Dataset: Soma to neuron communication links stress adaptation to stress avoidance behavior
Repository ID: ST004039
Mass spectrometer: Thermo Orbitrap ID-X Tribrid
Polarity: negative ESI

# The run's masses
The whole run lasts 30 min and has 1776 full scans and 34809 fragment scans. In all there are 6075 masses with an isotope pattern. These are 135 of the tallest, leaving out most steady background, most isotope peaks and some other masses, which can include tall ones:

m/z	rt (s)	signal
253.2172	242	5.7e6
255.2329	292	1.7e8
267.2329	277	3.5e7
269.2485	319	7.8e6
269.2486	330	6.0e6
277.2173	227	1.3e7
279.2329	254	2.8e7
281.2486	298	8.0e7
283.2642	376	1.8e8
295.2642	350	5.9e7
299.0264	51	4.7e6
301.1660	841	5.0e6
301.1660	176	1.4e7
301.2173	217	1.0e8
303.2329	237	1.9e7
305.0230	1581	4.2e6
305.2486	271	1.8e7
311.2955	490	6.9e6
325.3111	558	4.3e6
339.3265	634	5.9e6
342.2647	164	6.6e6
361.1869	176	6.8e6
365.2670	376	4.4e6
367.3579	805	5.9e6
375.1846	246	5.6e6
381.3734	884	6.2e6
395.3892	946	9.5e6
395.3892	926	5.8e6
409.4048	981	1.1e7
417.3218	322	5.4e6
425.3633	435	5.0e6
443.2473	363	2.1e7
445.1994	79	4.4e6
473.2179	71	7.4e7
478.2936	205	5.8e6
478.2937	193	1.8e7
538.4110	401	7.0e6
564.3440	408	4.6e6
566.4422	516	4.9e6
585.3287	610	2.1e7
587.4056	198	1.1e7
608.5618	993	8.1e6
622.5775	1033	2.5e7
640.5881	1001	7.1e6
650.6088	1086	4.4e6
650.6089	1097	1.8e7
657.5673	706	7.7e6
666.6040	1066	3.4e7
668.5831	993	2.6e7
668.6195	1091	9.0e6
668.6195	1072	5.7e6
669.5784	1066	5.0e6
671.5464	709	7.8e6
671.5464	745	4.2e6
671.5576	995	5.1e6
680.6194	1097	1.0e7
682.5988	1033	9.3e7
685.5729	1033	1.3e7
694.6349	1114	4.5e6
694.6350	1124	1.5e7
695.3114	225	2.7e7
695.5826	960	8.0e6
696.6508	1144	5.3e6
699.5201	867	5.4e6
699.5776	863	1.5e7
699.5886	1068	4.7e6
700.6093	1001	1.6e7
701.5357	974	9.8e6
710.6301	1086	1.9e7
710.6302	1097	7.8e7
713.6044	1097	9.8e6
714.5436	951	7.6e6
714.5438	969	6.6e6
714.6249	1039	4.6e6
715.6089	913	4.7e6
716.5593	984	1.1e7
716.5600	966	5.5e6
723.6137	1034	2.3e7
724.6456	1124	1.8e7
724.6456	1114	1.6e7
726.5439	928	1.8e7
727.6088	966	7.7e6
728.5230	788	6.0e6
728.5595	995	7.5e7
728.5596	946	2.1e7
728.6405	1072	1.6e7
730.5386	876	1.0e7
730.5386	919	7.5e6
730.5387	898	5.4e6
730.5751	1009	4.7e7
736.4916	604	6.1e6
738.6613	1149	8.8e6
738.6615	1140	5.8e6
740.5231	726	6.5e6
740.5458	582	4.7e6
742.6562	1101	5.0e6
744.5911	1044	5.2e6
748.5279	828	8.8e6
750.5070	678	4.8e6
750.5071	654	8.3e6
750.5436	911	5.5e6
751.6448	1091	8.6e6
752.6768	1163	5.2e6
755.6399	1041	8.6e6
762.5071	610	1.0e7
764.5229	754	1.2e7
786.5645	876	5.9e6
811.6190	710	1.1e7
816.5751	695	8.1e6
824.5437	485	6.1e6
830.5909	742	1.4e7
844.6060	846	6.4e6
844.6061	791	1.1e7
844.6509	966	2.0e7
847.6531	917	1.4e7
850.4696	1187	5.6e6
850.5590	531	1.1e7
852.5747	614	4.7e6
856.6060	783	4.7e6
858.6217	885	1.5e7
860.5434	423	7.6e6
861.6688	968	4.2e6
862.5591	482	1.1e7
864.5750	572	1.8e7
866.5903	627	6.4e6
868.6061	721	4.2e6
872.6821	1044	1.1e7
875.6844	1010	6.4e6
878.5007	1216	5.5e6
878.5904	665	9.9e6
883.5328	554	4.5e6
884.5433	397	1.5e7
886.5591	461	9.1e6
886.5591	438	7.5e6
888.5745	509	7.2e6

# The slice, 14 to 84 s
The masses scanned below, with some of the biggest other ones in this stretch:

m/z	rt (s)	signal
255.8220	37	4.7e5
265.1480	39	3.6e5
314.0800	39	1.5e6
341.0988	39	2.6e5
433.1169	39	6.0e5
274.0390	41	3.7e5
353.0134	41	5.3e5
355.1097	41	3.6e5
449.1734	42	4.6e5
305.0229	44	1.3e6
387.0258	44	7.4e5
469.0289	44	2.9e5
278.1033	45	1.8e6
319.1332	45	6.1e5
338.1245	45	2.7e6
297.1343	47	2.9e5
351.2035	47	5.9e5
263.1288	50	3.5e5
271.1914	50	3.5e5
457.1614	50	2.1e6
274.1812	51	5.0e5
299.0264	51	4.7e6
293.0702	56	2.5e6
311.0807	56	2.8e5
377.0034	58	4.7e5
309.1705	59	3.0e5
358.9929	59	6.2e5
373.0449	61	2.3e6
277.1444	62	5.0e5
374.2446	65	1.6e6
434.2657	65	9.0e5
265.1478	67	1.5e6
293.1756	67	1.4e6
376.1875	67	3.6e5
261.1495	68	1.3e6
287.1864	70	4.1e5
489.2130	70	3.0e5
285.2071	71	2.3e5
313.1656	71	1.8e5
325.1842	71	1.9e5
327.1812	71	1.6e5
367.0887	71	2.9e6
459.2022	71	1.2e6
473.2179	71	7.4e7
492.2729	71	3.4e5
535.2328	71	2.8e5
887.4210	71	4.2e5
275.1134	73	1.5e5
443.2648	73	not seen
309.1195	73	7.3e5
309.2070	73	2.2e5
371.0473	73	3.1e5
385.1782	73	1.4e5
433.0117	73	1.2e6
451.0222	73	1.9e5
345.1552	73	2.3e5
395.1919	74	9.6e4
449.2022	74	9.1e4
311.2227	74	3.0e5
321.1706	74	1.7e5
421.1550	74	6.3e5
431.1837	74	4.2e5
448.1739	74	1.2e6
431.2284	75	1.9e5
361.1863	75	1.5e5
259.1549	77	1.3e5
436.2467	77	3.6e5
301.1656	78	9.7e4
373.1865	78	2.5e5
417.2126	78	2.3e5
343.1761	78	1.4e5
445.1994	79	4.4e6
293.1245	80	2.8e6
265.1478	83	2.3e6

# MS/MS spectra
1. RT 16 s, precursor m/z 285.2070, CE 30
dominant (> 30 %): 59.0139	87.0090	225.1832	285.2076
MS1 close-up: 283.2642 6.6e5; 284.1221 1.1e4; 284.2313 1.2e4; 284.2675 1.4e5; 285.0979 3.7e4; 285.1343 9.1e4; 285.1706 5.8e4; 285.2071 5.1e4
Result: Composition C16H29O4-; not identified further.
Peak assignments:
- 285.2076 = precursor
- 87.0090 = C3H3O3- loss of C13H26O
- 59.0139 = C2H3O2-

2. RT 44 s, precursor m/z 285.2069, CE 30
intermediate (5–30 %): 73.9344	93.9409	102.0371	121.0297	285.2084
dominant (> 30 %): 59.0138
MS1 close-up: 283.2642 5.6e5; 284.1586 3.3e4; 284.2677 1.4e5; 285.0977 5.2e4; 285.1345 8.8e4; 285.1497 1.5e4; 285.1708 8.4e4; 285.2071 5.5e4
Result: Composition C16H29O4-; not identified further.
Peak assignments:
- 285.2084 = precursor
- 121.0297 = C7H5O2-
- 59.0138 = C2H3O2-

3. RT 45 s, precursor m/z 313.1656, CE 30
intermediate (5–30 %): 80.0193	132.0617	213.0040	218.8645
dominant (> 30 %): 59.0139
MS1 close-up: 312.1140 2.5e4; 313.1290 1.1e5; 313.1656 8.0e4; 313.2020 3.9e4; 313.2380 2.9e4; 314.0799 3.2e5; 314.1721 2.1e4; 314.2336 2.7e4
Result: Best ion formula, uncertain: C16H25O6-. The spectrum may be mixed.
Peak assignments:
- 59.0139 = C2H3O2-

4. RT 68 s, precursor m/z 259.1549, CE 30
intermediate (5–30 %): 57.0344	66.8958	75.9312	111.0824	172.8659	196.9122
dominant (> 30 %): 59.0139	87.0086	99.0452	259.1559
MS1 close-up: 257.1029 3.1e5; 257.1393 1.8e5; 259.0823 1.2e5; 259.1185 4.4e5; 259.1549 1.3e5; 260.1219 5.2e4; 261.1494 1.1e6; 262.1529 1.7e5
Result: Composition C13H23O5-; not identified further.
Peak assignments:
- 259.1559 = precursor
- 111.0824 = C7H11O- loss of C6H12O4
- 99.0452 = C5H7O2- loss of C8H16O3
- 87.0086 = C3H3O3- loss of C10H20O2
- 59.0139 = C2H3O2-
- 57.0344 = C3H5O-

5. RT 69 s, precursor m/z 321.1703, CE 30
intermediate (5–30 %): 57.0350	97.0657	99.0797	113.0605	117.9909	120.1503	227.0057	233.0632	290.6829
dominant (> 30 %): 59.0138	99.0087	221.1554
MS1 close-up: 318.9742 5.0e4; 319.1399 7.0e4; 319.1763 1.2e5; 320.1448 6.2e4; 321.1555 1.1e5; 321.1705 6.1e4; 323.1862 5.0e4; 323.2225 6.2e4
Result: Composition C18H25O5-; not identified further.
Peak assignments:
- 221.1554 = C14H21O2- loss of C4H4O3
- 113.0605 = C6H9O2-
- 99.0087 = C4H3O3-
- 97.0657 = C6H9O-
- 59.0138 = C2H3O2-
- 57.0350 = C3H5O-

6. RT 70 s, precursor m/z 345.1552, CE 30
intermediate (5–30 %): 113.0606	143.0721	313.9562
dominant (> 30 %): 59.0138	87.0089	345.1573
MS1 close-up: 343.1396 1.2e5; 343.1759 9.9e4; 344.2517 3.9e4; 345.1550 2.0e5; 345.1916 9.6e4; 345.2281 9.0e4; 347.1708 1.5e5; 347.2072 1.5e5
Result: Composition C16H25O8-; not identified further.
Peak assignments:
- 345.1573 = precursor
- 143.0721 = C7H11O3-
- 113.0606 = C6H9O2-
- 87.0089 = C3H3O3-
- 59.0138 = C2H3O2-

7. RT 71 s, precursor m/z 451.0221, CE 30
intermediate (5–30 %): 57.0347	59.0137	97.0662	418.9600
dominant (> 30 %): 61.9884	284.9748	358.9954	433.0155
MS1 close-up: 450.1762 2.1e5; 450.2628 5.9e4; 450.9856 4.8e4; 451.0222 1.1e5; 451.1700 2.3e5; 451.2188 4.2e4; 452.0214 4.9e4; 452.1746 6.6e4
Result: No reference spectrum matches. No formula scored well. The spectrum may be mixed.

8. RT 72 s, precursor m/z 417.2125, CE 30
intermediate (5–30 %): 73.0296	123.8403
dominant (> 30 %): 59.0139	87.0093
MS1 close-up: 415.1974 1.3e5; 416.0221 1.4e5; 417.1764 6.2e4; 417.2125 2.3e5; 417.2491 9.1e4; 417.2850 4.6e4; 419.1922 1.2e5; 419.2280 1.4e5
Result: Composition C20H33O9-; not identified further.
Peak assignments:
- 87.0093 = C3H3O3-
- 73.0296 = C3H5O2-
- 59.0139 = C2H3O2-

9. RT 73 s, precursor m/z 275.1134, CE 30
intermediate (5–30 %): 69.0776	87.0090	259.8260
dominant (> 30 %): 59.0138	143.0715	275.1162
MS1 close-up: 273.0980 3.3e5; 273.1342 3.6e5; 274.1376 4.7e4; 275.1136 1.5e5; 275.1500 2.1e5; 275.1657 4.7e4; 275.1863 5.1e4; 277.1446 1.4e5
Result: Composition C12H19O7-; not identified further.
Peak assignments:
- 275.1162 = precursor
- 143.0715 = C7H11O3- loss of C5H8O4
- 87.0090 = C3H3O3- loss of C9H16O4
- 59.0138 = C2H3O2-

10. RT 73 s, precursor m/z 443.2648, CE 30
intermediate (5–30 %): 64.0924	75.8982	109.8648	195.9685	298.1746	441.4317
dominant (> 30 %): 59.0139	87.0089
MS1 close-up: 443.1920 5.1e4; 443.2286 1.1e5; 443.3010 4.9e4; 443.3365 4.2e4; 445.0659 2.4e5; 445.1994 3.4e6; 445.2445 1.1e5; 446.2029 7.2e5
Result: Best ion formula, uncertain: C23H39O8-.
Peak assignments:
- 87.0089 = C3H3O3-
- 59.0139 = C2H3O2-

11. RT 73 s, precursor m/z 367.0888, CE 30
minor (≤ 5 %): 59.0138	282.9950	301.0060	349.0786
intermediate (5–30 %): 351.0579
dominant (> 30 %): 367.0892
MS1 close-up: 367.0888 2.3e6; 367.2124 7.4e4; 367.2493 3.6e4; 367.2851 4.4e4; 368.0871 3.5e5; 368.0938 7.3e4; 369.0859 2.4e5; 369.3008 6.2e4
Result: Reads as metal adduct ion.

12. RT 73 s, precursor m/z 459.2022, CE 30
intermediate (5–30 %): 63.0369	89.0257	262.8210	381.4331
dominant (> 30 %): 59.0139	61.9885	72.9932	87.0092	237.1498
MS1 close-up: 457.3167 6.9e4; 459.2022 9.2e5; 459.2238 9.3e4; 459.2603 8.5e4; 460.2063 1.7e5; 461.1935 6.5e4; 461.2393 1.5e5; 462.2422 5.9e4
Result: Best ion formula, uncertain: C25H31O8-. This scan alone may not settle the call.
Peak assignments:
- 237.1498 = C14H21O3-
- 87.0092 = C3H3O3-
- 72.9932 = C2HO3-
- 59.0139 = C2H3O2-

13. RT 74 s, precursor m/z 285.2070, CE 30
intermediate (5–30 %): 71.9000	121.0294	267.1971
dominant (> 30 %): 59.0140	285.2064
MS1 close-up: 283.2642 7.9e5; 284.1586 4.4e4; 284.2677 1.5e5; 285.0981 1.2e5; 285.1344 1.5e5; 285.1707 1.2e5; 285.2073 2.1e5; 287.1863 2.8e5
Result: Composition C16H29O4-; not identified further.
Peak assignments:
- 285.2064 = precursor
- 267.1971 = C16H27O3- loss of H2O
- 121.0294 = C7H5O2-
- 59.0140 = C2H3O2-

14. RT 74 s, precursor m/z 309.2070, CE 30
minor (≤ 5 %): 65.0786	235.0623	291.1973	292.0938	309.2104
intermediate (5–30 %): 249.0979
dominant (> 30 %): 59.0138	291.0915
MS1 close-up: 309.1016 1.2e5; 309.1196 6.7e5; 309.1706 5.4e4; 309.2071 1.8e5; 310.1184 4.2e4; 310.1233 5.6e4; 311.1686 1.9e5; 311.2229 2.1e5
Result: Best ion formula, uncertain: C18H29O4-. The spectrum may be mixed.
Peak assignments:
- 309.2104 = precursor
- 291.1973 = C18H27O3- loss of H2O
- 59.0138 = C2H3O2-

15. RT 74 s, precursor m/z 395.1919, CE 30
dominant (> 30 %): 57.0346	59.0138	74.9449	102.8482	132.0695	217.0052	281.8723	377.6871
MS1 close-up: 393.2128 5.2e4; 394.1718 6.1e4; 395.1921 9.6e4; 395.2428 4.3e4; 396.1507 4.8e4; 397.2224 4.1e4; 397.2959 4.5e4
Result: Composition C17H31O10-; not identified further. This scan alone may not settle the call. Much of the strong signal is not assigned to this ion.

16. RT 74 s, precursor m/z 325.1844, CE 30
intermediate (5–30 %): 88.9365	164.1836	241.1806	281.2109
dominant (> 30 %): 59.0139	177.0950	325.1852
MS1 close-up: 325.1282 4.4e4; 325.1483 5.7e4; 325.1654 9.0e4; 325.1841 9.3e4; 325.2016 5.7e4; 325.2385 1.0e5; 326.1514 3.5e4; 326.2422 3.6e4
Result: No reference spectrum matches. Formula candidates: C18H29O3S- 0.34. The spectrum may be mixed.

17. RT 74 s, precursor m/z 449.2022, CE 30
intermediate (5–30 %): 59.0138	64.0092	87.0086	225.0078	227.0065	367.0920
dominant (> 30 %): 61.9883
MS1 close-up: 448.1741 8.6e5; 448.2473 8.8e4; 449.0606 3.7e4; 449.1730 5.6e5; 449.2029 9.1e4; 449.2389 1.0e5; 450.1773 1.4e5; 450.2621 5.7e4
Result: Composition C20H33O11-; not identified further. Another ion of the same compound would help confirm this. Much of the strong signal is not assigned to this ion. The spectrum may be mixed.

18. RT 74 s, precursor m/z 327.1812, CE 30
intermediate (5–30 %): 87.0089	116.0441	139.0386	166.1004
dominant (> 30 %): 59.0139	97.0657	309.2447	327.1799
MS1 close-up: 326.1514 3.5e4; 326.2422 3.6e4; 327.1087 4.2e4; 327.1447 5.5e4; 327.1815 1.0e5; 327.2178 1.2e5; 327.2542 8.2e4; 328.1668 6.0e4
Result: Composition C17H27O6-; not identified further. This scan alone may not settle the call. The spectrum may be mixed.
Peak assignments:
- 327.1799 = precursor
- 166.1004 = C10H14O2-•
- 97.0657 = C6H9O-
- 87.0089 = C3H3O3-
- 59.0139 = C2H3O2-

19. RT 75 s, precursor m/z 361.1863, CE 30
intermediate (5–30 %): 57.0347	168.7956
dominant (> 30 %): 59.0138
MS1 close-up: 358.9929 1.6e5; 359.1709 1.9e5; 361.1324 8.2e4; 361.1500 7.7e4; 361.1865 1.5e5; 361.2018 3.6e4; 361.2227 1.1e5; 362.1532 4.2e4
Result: Composition C17H29O8-; not identified further.
Peak assignments:
- 59.0138 = C2H3O2-
- 57.0347 = C3H5O-

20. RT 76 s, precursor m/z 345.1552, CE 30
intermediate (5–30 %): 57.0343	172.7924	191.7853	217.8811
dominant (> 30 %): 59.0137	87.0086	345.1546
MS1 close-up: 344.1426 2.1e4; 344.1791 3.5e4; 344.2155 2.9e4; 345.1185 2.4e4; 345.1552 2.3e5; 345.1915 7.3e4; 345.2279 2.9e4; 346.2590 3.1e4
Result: Composition C16H25O8-; not identified further.
Peak assignments:
- 345.1546 = precursor
- 87.0086 = C3H3O3-
- 59.0137 = C2H3O2-
- 57.0343 = C3H5O-

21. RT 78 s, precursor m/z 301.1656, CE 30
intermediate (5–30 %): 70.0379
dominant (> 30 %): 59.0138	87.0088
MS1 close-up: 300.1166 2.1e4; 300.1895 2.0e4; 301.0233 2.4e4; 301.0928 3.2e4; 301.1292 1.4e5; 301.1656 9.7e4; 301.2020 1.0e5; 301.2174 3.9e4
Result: Composition C15H25O6-; not identified further.
Peak assignments:
- 87.0088 = C3H3O3-
- 59.0138 = C2H3O2-

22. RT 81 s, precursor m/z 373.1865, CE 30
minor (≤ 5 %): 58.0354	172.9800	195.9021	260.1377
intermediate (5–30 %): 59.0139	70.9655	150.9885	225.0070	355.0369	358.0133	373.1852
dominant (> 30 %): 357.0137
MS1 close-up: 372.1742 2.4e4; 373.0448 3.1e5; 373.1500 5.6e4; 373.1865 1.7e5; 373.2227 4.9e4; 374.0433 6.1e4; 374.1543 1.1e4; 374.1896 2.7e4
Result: Composition C18H29O8-; not identified further. This scan alone may not settle the call. Much of the strong signal is not assigned to this ion. The spectrum may be mixed.

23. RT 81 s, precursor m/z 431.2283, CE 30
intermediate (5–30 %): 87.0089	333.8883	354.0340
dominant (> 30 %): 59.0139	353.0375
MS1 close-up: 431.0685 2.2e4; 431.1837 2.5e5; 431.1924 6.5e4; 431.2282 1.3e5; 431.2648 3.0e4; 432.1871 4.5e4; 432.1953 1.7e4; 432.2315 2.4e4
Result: Best ion formula, uncertain: C21H35O9-. This scan alone may not settle the call. Much of the strong signal is not assigned to this ion. The spectrum may be mixed.

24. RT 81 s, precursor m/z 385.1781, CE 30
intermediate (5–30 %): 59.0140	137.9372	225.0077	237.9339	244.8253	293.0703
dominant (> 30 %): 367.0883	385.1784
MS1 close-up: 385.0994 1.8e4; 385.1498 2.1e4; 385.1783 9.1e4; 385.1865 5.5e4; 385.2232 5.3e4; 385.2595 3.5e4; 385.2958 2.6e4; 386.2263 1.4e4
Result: Composition C20H30ClO5-; not identified further. Another ion of the same compound would help confirm this. The spectrum may be mixed.

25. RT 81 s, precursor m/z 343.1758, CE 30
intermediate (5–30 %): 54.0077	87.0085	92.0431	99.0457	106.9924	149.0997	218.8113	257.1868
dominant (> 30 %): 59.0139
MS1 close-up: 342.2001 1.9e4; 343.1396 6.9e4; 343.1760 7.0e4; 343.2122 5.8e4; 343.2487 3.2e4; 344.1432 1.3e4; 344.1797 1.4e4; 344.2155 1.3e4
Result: Best ion formula, uncertain: C17H27O7-. The spectrum may be mixed.
Peak assignments:
- 99.0457 = C5H7O2-
- 87.0085 = C3H3O3-
- 59.0139 = C2H3O2-

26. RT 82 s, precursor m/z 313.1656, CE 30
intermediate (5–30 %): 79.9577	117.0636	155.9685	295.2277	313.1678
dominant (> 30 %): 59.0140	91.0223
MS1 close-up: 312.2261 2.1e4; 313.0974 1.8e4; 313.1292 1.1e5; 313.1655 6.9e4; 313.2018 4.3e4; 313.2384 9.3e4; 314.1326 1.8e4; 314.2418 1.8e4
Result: Best ion formula, uncertain: C16H25O6-. This scan alone may not settle the call. The spectrum may be mixed.

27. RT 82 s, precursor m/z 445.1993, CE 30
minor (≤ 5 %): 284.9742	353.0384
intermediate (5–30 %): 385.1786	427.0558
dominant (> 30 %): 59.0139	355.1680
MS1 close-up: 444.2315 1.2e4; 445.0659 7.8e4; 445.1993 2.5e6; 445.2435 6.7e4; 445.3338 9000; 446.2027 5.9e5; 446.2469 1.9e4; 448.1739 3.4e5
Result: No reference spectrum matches. Formula candidates: C21H34O8P- 0.83. Top candidate: [M-H]- of C21H35O8P. Under C21H34O8P-: assigned ions: 385.1786 C19H30O6P-, 355.1680 C18H28O5P-, 59.0139 C2H3O2-. Precursor loses C2H4O2 to 385.1786.

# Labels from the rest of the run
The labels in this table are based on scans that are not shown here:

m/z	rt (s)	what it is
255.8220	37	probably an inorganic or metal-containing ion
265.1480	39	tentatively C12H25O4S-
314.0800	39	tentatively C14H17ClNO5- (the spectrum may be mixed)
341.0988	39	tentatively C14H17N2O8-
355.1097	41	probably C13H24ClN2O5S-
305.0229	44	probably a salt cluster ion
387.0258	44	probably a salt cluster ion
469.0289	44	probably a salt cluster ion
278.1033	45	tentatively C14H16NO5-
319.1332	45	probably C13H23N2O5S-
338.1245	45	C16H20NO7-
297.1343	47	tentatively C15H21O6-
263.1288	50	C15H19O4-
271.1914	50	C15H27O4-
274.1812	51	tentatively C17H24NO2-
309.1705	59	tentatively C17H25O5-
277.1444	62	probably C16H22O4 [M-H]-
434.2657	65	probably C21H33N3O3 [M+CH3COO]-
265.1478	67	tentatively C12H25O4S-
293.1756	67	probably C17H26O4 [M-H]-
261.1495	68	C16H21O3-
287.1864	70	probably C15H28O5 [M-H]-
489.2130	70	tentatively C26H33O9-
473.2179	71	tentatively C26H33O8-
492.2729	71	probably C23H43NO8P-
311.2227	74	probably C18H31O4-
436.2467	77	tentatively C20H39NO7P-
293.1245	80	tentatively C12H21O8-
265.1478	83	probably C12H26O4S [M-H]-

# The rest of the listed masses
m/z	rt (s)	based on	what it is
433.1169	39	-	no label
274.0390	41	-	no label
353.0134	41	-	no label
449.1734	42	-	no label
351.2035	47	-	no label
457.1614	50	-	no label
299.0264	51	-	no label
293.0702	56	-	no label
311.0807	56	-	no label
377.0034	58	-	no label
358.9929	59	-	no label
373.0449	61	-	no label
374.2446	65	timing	probably [M-H]- of the molecule that gives 434.2657 (C21H33N3O3)
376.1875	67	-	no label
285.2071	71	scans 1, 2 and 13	C16H29O4-
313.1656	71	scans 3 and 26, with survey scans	probably an isotope peak of 311.1686, and not the ion that its scan alone suggests
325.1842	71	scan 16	no label
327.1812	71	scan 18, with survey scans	probably an isotope peak of 325.1842, and not the ion that its scan alone suggests
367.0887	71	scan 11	probably a metal adduct ion
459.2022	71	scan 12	tentatively C25H31O8-
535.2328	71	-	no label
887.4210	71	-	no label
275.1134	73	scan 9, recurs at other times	C12H19O7- (perhaps background, or a peak's tail)
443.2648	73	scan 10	tentatively C23H39O8- (not in the survey scan, so doubtful)
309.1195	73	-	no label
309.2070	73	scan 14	tentatively C18H29O4- (the spectrum may be mixed)
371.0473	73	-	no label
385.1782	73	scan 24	probably C20H30ClO5- (the spectrum may be mixed), which with 431.1837, 421.1550 and 448.1739 fits [M-H]- of C20H31ClO5
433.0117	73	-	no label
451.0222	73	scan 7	no label
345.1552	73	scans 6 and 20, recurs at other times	C16H25O8- (perhaps background, or a peak's tail)
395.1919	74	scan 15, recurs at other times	probably C17H31O10- (the spectrum may be mixed) (perhaps background, or a peak's tail)
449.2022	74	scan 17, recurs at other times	probably C20H33O11- (the spectrum may be mixed) (perhaps background, or a peak's tail)
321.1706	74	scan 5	C18H25O5-
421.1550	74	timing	probably [M+Cl]- of the molecule that gives 385.1782 (C20H31ClO5)
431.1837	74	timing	probably [M+HCOO]- of the molecule that gives 385.1782 (C20H31ClO5)
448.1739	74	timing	probably [M+NO3]- of the molecule that gives 385.1782 (C20H31ClO5)
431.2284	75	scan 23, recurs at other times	tentatively C21H35O9- (the spectrum may be mixed) (perhaps background, or a peak's tail)
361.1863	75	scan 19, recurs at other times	C17H29O8- (perhaps background, or a peak's tail)
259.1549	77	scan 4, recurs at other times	C13H23O5- (perhaps background, or a peak's tail)
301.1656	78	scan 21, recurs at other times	C15H25O6- (perhaps background, or a peak's tail)
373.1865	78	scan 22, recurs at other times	probably C18H29O8- (the spectrum may be mixed) (perhaps background, or a peak's tail)
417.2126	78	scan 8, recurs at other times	C20H33O9- (perhaps background, or a peak's tail)
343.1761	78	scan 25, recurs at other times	tentatively C17H27O7- (the spectrum may be mixed) (perhaps background, or a peak's tail)
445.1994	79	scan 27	no label

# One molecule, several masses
- At 65 s, 2 masses probably come from one molecule, C21H33N3O3: 434.2657 [M+CH3COO]- and 374.2446 [M-H]-.
- At 73 s, 4 masses probably come from one molecule, C20H31ClO5: 385.1782 [M-H]-, 431.1837 [M+HCOO]-, 421.1550 [M+Cl]- and 448.1739 [M+NO3]-.